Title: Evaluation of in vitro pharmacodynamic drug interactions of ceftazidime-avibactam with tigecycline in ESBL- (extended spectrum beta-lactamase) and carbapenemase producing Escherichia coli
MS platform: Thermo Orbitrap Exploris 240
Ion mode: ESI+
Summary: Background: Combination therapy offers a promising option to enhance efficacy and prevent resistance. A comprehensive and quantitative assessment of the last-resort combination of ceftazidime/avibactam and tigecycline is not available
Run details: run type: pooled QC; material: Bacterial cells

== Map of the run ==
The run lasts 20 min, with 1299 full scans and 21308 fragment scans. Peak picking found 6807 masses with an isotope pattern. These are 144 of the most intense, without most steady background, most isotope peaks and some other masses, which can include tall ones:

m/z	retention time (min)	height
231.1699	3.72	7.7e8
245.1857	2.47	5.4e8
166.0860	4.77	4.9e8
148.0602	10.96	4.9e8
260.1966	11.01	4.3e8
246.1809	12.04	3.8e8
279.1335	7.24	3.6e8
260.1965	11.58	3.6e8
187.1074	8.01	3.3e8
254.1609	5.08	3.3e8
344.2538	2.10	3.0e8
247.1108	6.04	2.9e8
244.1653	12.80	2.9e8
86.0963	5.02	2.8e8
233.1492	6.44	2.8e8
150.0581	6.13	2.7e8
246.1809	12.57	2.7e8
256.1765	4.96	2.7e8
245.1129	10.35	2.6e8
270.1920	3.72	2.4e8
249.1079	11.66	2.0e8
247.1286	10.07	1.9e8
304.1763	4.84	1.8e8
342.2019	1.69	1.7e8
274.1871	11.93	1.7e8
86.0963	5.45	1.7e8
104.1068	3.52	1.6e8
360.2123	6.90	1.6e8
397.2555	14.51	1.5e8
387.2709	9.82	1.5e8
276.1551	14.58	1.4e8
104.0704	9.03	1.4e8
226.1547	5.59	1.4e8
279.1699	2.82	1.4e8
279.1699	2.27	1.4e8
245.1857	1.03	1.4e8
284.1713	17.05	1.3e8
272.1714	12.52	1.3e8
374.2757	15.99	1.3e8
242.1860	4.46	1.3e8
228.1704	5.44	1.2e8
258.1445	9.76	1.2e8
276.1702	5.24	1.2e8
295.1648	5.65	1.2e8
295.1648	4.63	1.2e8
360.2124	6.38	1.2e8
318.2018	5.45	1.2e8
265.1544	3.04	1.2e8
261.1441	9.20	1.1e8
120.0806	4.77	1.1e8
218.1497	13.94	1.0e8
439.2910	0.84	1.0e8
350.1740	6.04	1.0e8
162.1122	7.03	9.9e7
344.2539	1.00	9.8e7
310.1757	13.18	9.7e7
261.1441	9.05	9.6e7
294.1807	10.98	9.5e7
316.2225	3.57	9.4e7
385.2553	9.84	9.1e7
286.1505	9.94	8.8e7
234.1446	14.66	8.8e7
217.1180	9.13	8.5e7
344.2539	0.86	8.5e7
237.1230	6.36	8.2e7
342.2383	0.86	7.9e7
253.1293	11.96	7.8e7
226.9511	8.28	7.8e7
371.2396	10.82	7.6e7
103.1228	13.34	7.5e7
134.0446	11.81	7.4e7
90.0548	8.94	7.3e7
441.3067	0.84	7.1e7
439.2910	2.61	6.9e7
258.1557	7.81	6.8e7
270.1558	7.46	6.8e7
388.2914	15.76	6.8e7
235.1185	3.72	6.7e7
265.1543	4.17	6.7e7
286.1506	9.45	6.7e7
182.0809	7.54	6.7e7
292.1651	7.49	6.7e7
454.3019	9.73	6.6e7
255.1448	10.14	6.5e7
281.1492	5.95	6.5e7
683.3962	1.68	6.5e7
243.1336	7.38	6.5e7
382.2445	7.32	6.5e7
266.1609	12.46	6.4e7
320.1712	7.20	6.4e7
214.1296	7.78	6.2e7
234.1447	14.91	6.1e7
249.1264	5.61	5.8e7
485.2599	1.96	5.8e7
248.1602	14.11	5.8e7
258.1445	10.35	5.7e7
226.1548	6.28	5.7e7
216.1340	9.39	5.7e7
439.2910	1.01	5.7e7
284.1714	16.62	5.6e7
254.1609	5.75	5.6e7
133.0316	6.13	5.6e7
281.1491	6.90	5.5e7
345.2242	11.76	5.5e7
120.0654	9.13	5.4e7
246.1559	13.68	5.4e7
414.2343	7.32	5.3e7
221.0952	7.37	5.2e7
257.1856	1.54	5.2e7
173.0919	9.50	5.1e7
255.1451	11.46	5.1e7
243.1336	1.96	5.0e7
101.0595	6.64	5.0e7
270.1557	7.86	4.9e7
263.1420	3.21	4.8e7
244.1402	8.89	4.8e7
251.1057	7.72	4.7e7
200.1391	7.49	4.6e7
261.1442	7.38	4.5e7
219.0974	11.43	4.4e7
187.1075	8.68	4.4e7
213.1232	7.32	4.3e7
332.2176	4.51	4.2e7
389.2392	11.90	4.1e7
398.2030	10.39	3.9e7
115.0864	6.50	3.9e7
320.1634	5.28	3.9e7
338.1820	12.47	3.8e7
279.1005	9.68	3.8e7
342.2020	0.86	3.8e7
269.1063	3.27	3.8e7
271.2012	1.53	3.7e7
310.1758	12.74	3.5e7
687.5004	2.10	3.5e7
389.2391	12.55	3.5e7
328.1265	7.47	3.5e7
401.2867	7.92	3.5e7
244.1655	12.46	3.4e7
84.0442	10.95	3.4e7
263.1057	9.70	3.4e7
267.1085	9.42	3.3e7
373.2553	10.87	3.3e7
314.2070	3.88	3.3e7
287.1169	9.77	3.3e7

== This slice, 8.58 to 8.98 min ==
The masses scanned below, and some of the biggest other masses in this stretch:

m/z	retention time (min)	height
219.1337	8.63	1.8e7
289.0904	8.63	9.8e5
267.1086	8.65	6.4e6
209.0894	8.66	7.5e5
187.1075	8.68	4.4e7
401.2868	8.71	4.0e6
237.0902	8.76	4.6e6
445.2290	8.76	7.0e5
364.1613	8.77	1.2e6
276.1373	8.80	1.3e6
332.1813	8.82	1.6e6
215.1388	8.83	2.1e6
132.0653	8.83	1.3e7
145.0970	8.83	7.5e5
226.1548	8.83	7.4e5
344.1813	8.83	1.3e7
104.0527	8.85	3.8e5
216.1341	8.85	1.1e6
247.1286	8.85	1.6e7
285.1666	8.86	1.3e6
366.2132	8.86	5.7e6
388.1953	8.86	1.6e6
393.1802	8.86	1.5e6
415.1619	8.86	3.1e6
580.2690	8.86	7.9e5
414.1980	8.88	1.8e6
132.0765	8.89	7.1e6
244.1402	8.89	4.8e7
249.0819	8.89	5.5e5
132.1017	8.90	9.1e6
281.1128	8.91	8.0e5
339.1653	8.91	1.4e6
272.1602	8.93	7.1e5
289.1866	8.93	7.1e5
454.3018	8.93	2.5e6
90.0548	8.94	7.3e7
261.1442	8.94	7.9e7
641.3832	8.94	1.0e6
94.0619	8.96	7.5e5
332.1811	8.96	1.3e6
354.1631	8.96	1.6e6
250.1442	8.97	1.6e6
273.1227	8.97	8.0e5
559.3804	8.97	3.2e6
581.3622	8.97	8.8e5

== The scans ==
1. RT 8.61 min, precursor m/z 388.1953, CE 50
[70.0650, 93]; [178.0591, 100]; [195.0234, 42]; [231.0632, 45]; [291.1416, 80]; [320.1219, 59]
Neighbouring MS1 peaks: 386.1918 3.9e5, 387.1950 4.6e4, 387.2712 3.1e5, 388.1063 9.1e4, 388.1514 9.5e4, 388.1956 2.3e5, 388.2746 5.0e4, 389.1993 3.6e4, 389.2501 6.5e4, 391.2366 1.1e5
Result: C17H27N5NaO4+; most likely C17H27N5O4 as [M+Na]+. No structure assigned. This ion alone may not settle the call. Estimated probability 0.93.
Peak formulas, by exact mass: 70.0650 = C4H8N+ | 178.0591 = C6H9N3NaO2+ | 231.0632 = C11H12NaO4+ | 291.1416 = C12H20N4NaO3+

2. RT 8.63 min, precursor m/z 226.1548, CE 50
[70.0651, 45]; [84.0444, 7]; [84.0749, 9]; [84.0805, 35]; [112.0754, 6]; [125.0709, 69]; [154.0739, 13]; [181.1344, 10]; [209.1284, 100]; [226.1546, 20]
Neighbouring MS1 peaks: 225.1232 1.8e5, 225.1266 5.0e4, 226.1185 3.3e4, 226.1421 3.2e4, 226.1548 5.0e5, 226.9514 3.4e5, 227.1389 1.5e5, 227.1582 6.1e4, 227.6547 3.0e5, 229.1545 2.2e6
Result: C11H20N3O2+; most likely C11H19N3O2 as [M+H]+. No structure assigned. Estimated probability 0.83.
Peak formulas, by exact mass: 70.0651 = C4H8N+ | 84.0444 = C4H6NO+ | 84.0805 = C5H10N+ | 112.0754 = C6H10NO+ | 125.0709 = C6H9N2O+ | 154.0739 = C7H10N2O2+• | 181.1344 = C10H17N2O+ | 209.1284 = C11H17N2O2+ | 226.1546 = C11H20N3O2+ precursor

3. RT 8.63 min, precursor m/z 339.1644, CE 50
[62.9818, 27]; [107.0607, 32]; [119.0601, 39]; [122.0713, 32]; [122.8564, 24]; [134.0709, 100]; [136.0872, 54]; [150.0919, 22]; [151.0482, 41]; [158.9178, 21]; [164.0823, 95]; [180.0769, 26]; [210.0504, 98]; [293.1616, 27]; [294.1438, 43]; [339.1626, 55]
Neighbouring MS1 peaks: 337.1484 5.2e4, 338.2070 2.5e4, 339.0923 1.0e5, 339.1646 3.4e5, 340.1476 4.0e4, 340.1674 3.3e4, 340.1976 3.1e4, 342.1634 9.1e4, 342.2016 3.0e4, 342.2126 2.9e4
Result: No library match. No formula scored well. Neutral losses: CH3NO to 294.1438. By mass alone: 136.0872 C7H10N3+, 134.0709 C7H8N3+, 122.0713 C6H8N3+, 119.0601 C7H7N2+, 107.0607 C6H7N2+.

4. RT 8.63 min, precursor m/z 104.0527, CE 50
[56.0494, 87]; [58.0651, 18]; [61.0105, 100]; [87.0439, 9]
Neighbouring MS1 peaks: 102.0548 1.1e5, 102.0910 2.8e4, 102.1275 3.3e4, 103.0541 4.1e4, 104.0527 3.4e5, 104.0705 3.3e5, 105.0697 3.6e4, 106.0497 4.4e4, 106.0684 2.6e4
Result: Ion formula C4H10NS+; adduct and structure open. May be an in-source fragment. Estimated probability 1.00.
Peak formulas, by exact mass: 56.0494 = C3H6N+ | 58.0651 = C3H8N+ | 61.0105 = C2H5S+

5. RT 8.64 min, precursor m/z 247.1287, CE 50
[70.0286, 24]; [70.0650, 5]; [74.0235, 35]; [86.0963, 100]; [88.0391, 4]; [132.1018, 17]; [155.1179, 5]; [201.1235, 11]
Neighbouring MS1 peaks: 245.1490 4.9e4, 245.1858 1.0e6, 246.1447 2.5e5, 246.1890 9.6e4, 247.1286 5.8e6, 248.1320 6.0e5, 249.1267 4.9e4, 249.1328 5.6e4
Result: C10H19N2O5+; most likely C10H18N2O5 as [M+H]+. No structure assigned. Estimated probability 0.98.
Peak formulas, by exact mass: 70.0286 = C3H4NO+ | 70.0650 = C4H8N+ | 74.0235 = C2H4NO2+ | 86.0963 = C5H12N+ | 132.1018 = C6H14NO2+ | 155.1179 = C8H15N2O+ | 201.1235 = C9H17N2O3+
Candidates for C10H18N2O5 [M+H]+, with the chance of each: beta-Aspartylleucine, CC(C)CC(NC(=O)CC(N)C(=O)O)C(=O)O: 0.43 | Asp-Ile, CCC(C)C(NC(=O)C(N)CC(=O)O)C(=O)O: 0.03 | something else: 0.54

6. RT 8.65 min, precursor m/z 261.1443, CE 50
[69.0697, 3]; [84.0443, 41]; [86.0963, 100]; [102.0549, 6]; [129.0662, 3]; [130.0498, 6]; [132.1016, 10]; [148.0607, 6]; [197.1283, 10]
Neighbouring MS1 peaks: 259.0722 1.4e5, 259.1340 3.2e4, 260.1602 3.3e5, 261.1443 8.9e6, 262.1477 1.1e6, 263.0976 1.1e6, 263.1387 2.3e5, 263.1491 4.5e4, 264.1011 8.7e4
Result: [M+H]+ of C11H20N2O5; a weak lead is 2-[[(4S)-4-amino-4-carboxybutanoyl]amino]hexanoic acid, CCCCC(NC(=O)CCC(N)C(=O)O)C(=O)O or something close to it. Estimated probability 0.51.
Peak formulas, by exact mass: 84.0443 = C4H6NO+ | 86.0963 = C5H12N+ | 102.0549 = C4H8NO2+ | 130.0498 = C5H8NO3+ | 132.1016 = C6H14NO2+ | 148.0607 = C5H10NO4+ | 197.1283 = C10H17N2O2+

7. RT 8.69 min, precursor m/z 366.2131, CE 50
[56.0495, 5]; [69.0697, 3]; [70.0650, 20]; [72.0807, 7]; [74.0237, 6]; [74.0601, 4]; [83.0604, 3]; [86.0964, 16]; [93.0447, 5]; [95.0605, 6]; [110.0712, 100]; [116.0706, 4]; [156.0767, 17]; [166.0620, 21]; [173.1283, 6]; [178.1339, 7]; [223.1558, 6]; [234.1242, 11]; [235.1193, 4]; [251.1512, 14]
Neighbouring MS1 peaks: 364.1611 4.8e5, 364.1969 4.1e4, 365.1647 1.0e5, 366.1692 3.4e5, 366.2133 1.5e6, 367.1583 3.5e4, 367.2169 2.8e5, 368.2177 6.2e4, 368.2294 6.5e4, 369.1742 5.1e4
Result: Comes out with scan 1, and the two masses fit one molecule, C17H27N5O4, as [M+Na]+ there and [M+H]+ here. So this ion is probably C17H28N5O4+.
Peak formulas, by exact mass: 56.0495 = C3H6N+ | 70.0650 = C4H8N+ | 72.0807 = C4H10N+ | 74.0237 = C2H4NO2+ | 74.0601 = C3H8NO+ | 86.0964 = C5H12N+ | 93.0447 = C5H5N2+ | 95.0605 = C5H7N2+ | 110.0712 = C5H8N3+ | 116.0706 = C5H10NO2+ | 156.0767 = C6H10N3O2+ | 166.0620 = C9H10O3+• | 173.1283 = C8H17N2O2+ | 178.1339 = C10H16N3+ | 223.1558 = C11H19N4O+ | 234.1242 = C12H16N3O2+ | 235.1193 = C11H15N4O2+ | 251.1512 = C14H21NO3+•
Candidates for C17H27N5O4 [M+H]+, with the chance of each: CC(C)CC(NC(=O)C(Cc1cnc[nH]1)NC(=O)C1CCCN1)C(=O)O: 0.29 | CCC(C)C(NC(=O)C(Cc1cnc[nH]1)NC(=O)C1CCCN1)C(=O)O: 0.14 | something else: 0.57

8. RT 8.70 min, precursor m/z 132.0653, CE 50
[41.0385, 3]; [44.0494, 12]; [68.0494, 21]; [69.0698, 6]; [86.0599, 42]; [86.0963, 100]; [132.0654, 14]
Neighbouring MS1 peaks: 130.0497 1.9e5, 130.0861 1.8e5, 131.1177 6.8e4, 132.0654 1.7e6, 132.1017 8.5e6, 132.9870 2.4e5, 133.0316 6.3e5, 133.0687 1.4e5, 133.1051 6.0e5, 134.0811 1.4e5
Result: Ion formula C5H10NO3+; adduct and structure open. Some main peaks are unassigned, so the spectrum may be mixed. The spectrum may be mixed.

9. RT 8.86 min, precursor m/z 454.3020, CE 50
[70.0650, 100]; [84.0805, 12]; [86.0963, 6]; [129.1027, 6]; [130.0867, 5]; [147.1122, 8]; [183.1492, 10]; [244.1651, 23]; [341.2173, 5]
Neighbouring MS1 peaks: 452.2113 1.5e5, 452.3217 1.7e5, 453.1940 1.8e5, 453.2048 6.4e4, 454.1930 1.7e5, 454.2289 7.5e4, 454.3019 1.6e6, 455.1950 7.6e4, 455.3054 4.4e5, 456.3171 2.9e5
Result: C22H40N5O5+; most likely C22H39N5O5 as [M+H]+. No structure assigned. Estimated probability 1.00.
Peak formulas, by exact mass: 70.0650 = C4H8N+ | 84.0805 = C5H10N+ | 86.0963 = C5H12N+ | 129.1027 = C6H13N2O+ | 130.0867 = C6H12NO2+ | 147.1122 = C6H15N2O2+ | 183.1492 = C10H19N2O+ | 244.1651 = C11H22N3O3+ | 341.2173 = C16H29N4O4+
Candidates for C22H39N5O5 [M+H]+, with the chance of each: CCC(C)C(N)C(=O)N1CCCC1C(=O)N1CCCC1C(=O)NC(CCCCN)C(=O)O (in silico): 0.20 | something else: 0.80

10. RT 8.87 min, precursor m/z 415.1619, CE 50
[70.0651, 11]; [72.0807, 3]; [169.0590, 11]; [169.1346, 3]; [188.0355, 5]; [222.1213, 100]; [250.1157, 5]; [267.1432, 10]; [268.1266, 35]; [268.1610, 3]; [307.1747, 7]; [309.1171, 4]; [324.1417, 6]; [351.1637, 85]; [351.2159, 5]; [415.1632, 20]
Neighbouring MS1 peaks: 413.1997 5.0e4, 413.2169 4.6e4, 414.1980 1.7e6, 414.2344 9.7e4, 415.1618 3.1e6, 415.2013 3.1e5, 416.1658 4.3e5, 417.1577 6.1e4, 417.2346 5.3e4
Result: C15H28N4NaO6S+; most likely C15H28N4O6S as [M+Na]+. No structure assigned. Estimated probability 0.97.
Peak formulas, by exact mass: 70.0651 = C4H8N+ | 169.0590 = C5H10N2NaO3+ | 188.0355 = C5H11NNaO3S+ | 222.1213 = C9H17N3NaO2+ | 250.1157 = C10H17N3NaO3+ | 267.1432 = C10H20N4NaO3+ | 268.1266 = C10H19N3NaO4+ | 307.1747 = C13H24N4NaO3+ | 324.1417 = C14H23NNaO6+ | 351.1637 = C14H24N4NaO5+ | 415.1632 = C15H28N4NaO6S+ precursor

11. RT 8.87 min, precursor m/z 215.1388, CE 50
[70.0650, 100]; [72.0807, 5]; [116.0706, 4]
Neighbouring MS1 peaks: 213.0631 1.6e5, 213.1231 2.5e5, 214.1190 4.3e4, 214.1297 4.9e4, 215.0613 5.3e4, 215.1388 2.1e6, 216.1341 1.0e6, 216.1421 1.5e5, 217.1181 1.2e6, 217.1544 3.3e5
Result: Ion formula C10H19N2O3+; adduct and structure open. Estimated probability 1.00.
Peak formulas, by exact mass: 70.0650 = C4H8N+ | 72.0807 = C4H10N+

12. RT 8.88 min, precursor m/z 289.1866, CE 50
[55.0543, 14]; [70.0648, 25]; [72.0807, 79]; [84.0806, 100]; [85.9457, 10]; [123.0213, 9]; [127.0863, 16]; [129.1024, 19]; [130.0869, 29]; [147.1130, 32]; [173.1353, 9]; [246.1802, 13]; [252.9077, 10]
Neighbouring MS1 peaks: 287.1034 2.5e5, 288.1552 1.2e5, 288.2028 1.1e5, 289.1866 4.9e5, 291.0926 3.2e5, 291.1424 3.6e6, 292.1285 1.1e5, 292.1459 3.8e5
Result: C12H25N4O4+; most likely C12H24N4O4 as [M+H]+. No structure assigned. Estimated probability 0.99.
Peak formulas, by exact mass: 55.0543 = C4H7+ | 70.0648 = C4H8N+ | 72.0807 = C4H10N+ | 84.0806 = C5H10N+ | 127.0863 = C6H11N2O+ | 129.1024 = C6H13N2O+ | 130.0869 = C6H12NO2+ | 147.1130 = C6H15N2O2+ | 246.1802 = C11H24N3O3+
Candidates for C12H24N4O4 [M+H]+, with the chance of each: CC(C)C(NC(N)=O)C(=O)NC(CCCCN)C(=O)O (in silico): 0.15 | something else: 0.85

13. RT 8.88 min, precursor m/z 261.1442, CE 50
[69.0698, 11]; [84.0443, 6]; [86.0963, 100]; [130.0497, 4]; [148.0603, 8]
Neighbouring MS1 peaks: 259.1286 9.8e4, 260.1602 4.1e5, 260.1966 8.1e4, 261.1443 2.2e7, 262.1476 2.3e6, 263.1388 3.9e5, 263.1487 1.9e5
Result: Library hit: Leu-Glu; C11H20N2O5; [M+H]+; C(=O)(O)C(CCC(=O)O)NC(=O)C(N)CC(C)C. Alternative with the same formula: Isoleucylglutamate (CCC(C)C(N)C(=O)NC(CCC(=O)O)C(=O)O).
Peak formulas, by exact mass: 69.0698 = C5H9+ | 84.0443 = C4H6NO+ | 86.0963 = C5H12N+ | 130.0497 = C5H8NO3+ | 148.0603 = C5H10NO4+

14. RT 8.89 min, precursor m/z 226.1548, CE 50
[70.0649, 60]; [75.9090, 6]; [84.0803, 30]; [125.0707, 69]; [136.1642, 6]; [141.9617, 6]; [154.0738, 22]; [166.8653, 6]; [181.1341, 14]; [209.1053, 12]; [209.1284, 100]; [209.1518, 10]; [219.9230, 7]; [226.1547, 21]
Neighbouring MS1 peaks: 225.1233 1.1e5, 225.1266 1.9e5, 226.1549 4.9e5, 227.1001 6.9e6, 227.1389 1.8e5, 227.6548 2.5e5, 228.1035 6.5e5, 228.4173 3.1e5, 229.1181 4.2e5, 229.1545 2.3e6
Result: C11H20N3O2+; most likely C11H19N3O2 as [M+H]+. No structure assigned. Estimated probability 0.81. Class: Carboxylic acids and derivatives.
Peak formulas, by exact mass: 70.0649 = C4H8N+ | 84.0803 = C5H10N+ | 125.0707 = C6H9N2O+ | 154.0738 = C7H10N2O2+• | 181.1341 = C10H17N2O+ | 209.1284 = C11H17N2O2+ | 226.1547 = C11H20N3O2+ precursor

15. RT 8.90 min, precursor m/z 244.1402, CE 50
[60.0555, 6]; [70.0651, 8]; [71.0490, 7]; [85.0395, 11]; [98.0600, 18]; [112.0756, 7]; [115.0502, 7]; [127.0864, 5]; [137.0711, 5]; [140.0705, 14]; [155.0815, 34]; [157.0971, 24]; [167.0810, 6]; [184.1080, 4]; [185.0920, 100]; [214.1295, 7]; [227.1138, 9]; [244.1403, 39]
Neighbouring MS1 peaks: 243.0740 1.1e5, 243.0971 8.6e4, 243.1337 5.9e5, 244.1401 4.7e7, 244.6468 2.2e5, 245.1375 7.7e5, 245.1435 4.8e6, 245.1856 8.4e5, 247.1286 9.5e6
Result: C9H18N5O3+; most likely C9H17N5O3 as [M+H]+. No structure assigned. Estimated probability 0.99. Class: Carboxylic acids and derivatives.
Peak formulas, by exact mass: 70.0651 = C4H8N+ | 71.0490 = C4H7O+ | 85.0395 = C3H5N2O+ | 98.0600 = C5H8NO+ | 112.0756 = C6H10NO+ | 115.0502 = C4H7N2O2+ | 127.0864 = C6H11N2O+ | 137.0711 = C7H9N2O+ | 140.0705 = C7H10NO2+ | 155.0815 = C7H11N2O2+ | 157.0971 = C7H13N2O2+ | 167.0810 = C8H11N2O2+ | 184.1080 = C8H14N3O2+ | 185.0920 = C8H13N2O3+ | 214.1295 = C8H16N5O2+ | 227.1138 = C9H15N4O3+ | 244.1403 = C9H18N5O3+ precursor

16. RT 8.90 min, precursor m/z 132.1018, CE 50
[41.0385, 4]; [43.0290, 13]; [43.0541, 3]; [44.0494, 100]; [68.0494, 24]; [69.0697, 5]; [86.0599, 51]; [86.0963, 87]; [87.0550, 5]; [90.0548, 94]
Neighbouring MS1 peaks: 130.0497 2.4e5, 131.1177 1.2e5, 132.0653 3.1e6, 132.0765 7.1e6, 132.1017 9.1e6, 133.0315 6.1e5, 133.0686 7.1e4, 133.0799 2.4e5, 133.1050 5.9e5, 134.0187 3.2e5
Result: Ion formula C6H14NO2+; adduct and structure open. Estimated probability 1.00. Class: Carboxylic acids and derivatives. May be an in-source fragment.
Peak formulas, by exact mass: 41.0385 = C3H5+ | 44.0494 = C2H6N+ | 68.0494 = C4H6N+ | 69.0697 = C5H9+ | 86.0599 = C4H8NO+ | 86.0963 = C5H12N+ | 90.0548 = C3H8NO2+

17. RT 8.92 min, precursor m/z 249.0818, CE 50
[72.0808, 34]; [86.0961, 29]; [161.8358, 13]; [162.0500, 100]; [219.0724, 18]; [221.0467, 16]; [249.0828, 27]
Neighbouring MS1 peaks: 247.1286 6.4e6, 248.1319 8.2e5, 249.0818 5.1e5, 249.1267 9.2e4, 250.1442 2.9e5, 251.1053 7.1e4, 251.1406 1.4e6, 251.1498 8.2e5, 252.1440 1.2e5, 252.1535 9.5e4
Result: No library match. No formula scored well. Neutral losses: CH2O to 219.0724.

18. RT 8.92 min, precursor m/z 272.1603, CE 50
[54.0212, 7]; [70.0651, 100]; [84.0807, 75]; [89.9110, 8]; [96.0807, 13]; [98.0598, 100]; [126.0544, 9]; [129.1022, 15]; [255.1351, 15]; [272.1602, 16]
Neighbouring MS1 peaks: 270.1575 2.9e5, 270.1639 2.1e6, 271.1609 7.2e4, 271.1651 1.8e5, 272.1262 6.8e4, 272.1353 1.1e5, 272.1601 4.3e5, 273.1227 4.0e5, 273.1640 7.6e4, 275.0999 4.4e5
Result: C12H22N3O4+; most likely C12H21N3O4 as [M+H]+. No structure assigned. Estimated probability 0.99.
Peak formulas, by exact mass: 70.0651 = C4H8N+ | 84.0807 = C5H10N+ | 96.0807 = C6H10N+ | 98.0598 = C5H8NO+ | 126.0544 = C6H8NO2+ | 129.1022 = C6H13N2O+ | 272.1602 = C12H22N3O4+ precursor
Candidates for C12H21N3O4 [M+H]+, with the chance of each: NCCCCC(NC(=O)C1CCCN1C=O)C(=O)O (in silico): 0.20 | something else: 0.80

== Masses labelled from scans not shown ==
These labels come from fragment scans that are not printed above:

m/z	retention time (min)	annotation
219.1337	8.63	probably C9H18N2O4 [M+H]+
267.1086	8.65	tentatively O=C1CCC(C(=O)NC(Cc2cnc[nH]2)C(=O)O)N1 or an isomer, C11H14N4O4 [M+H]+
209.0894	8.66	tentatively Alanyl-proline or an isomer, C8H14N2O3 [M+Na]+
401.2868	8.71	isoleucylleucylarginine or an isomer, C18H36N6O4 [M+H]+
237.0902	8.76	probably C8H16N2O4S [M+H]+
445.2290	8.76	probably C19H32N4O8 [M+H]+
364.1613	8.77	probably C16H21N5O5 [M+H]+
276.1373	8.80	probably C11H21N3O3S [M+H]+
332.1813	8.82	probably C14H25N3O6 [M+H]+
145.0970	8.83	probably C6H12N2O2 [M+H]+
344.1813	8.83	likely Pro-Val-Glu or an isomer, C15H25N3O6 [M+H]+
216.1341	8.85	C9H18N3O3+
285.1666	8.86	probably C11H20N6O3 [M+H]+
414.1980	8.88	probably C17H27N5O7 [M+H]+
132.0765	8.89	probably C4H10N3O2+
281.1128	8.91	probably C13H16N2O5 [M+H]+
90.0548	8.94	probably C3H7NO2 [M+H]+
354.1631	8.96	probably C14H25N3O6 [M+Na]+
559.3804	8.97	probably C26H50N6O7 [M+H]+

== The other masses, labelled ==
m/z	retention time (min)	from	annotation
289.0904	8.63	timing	probably [M+Na]+ of the molecule that gives 267.1086 (tentatively O=C1CCC(C(=O)NC(Cc2cnc[nH]2)C(=O)O)N1 or an isomer)
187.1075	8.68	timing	probably [M+H]+ of the molecule that gives 209.0894 (tentatively Alanyl-proline or an isomer)
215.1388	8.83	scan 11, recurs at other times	C10H19N2O3+ (perhaps background, or a peak's tail)
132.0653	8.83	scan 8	probably C5H10NO3+ (the spectrum may be mixed)
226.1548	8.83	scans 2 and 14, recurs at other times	probably C11H19N3O2 [M+H]+ (perhaps background, or a peak's tail)
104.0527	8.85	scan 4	C4H10NS+
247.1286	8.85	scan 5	probably C10H18N2O5 [M+H]+
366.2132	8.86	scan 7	probably C17H27N5O4 [M+H]+
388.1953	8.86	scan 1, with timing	probably [M+Na]+ of the molecule that gives 366.2132 (C17H27N5O4)
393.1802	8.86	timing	probably [M+H]+ of the molecule that gives 415.1619 (C15H28N4O6S)
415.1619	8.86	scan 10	probably C15H28N4O6S [M+Na]+
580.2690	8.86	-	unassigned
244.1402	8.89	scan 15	probably C9H17N5O3 [M+H]+
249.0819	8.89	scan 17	unassigned
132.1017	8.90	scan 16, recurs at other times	C6H14NO2+ (perhaps background, or a peak's tail)
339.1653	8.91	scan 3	unassigned
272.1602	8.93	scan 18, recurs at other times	probably C12H21N3O4 [M+H]+ (perhaps background, or a peak's tail)
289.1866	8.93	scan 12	probably C12H24N4O4 [M+H]+
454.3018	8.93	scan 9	probably C22H39N5O5 [M+H]+
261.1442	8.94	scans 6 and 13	putatively Leu-Glu or an isomer, C11H20N2O5 [M+H]+
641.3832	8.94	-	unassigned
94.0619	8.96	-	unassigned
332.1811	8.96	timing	probably [M+H]+ of the molecule that gives 354.1631 (C14H25N3O6)
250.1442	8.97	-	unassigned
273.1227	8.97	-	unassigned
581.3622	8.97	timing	probably [M+Na]+ of the molecule that gives 559.3804 (C26H50N6O7)

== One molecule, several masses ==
- At 8.65 min, 2 masses probably come from one molecule, tentatively O=C1CCC(C(=O)NC(Cc2cnc[nH]2)C(=O)O)N1 or an isomer (C11H14N4O4): 267.1086 [M+H]+ and 289.0904 [M+Na]+.
- At 8.66 min, 2 masses probably come from one molecule, tentatively Alanyl-proline or an isomer (C8H14N2O3): 209.0894 [M+Na]+ and 187.1075 [M+H]+.
- At 8.86 min, 2 masses probably come from one molecule, C17H27N5O4: 366.2132 [M+H]+ and 388.1953 [M+Na]+.
- At 8.86 min, 2 masses probably come from one molecule, C15H28N4O6S: 415.1619 [M+Na]+ and 393.1802 [M+H]+.
- At 8.96 min, 2 masses probably come from one molecule, C14H25N3O6: 354.1631 [M+Na]+ and 332.1811 [M+H]+.
- At 8.97 min, 2 masses probably come from one molecule, C26H50N6O7: 559.3804 [M+H]+ and 581.3622 [M+Na]+.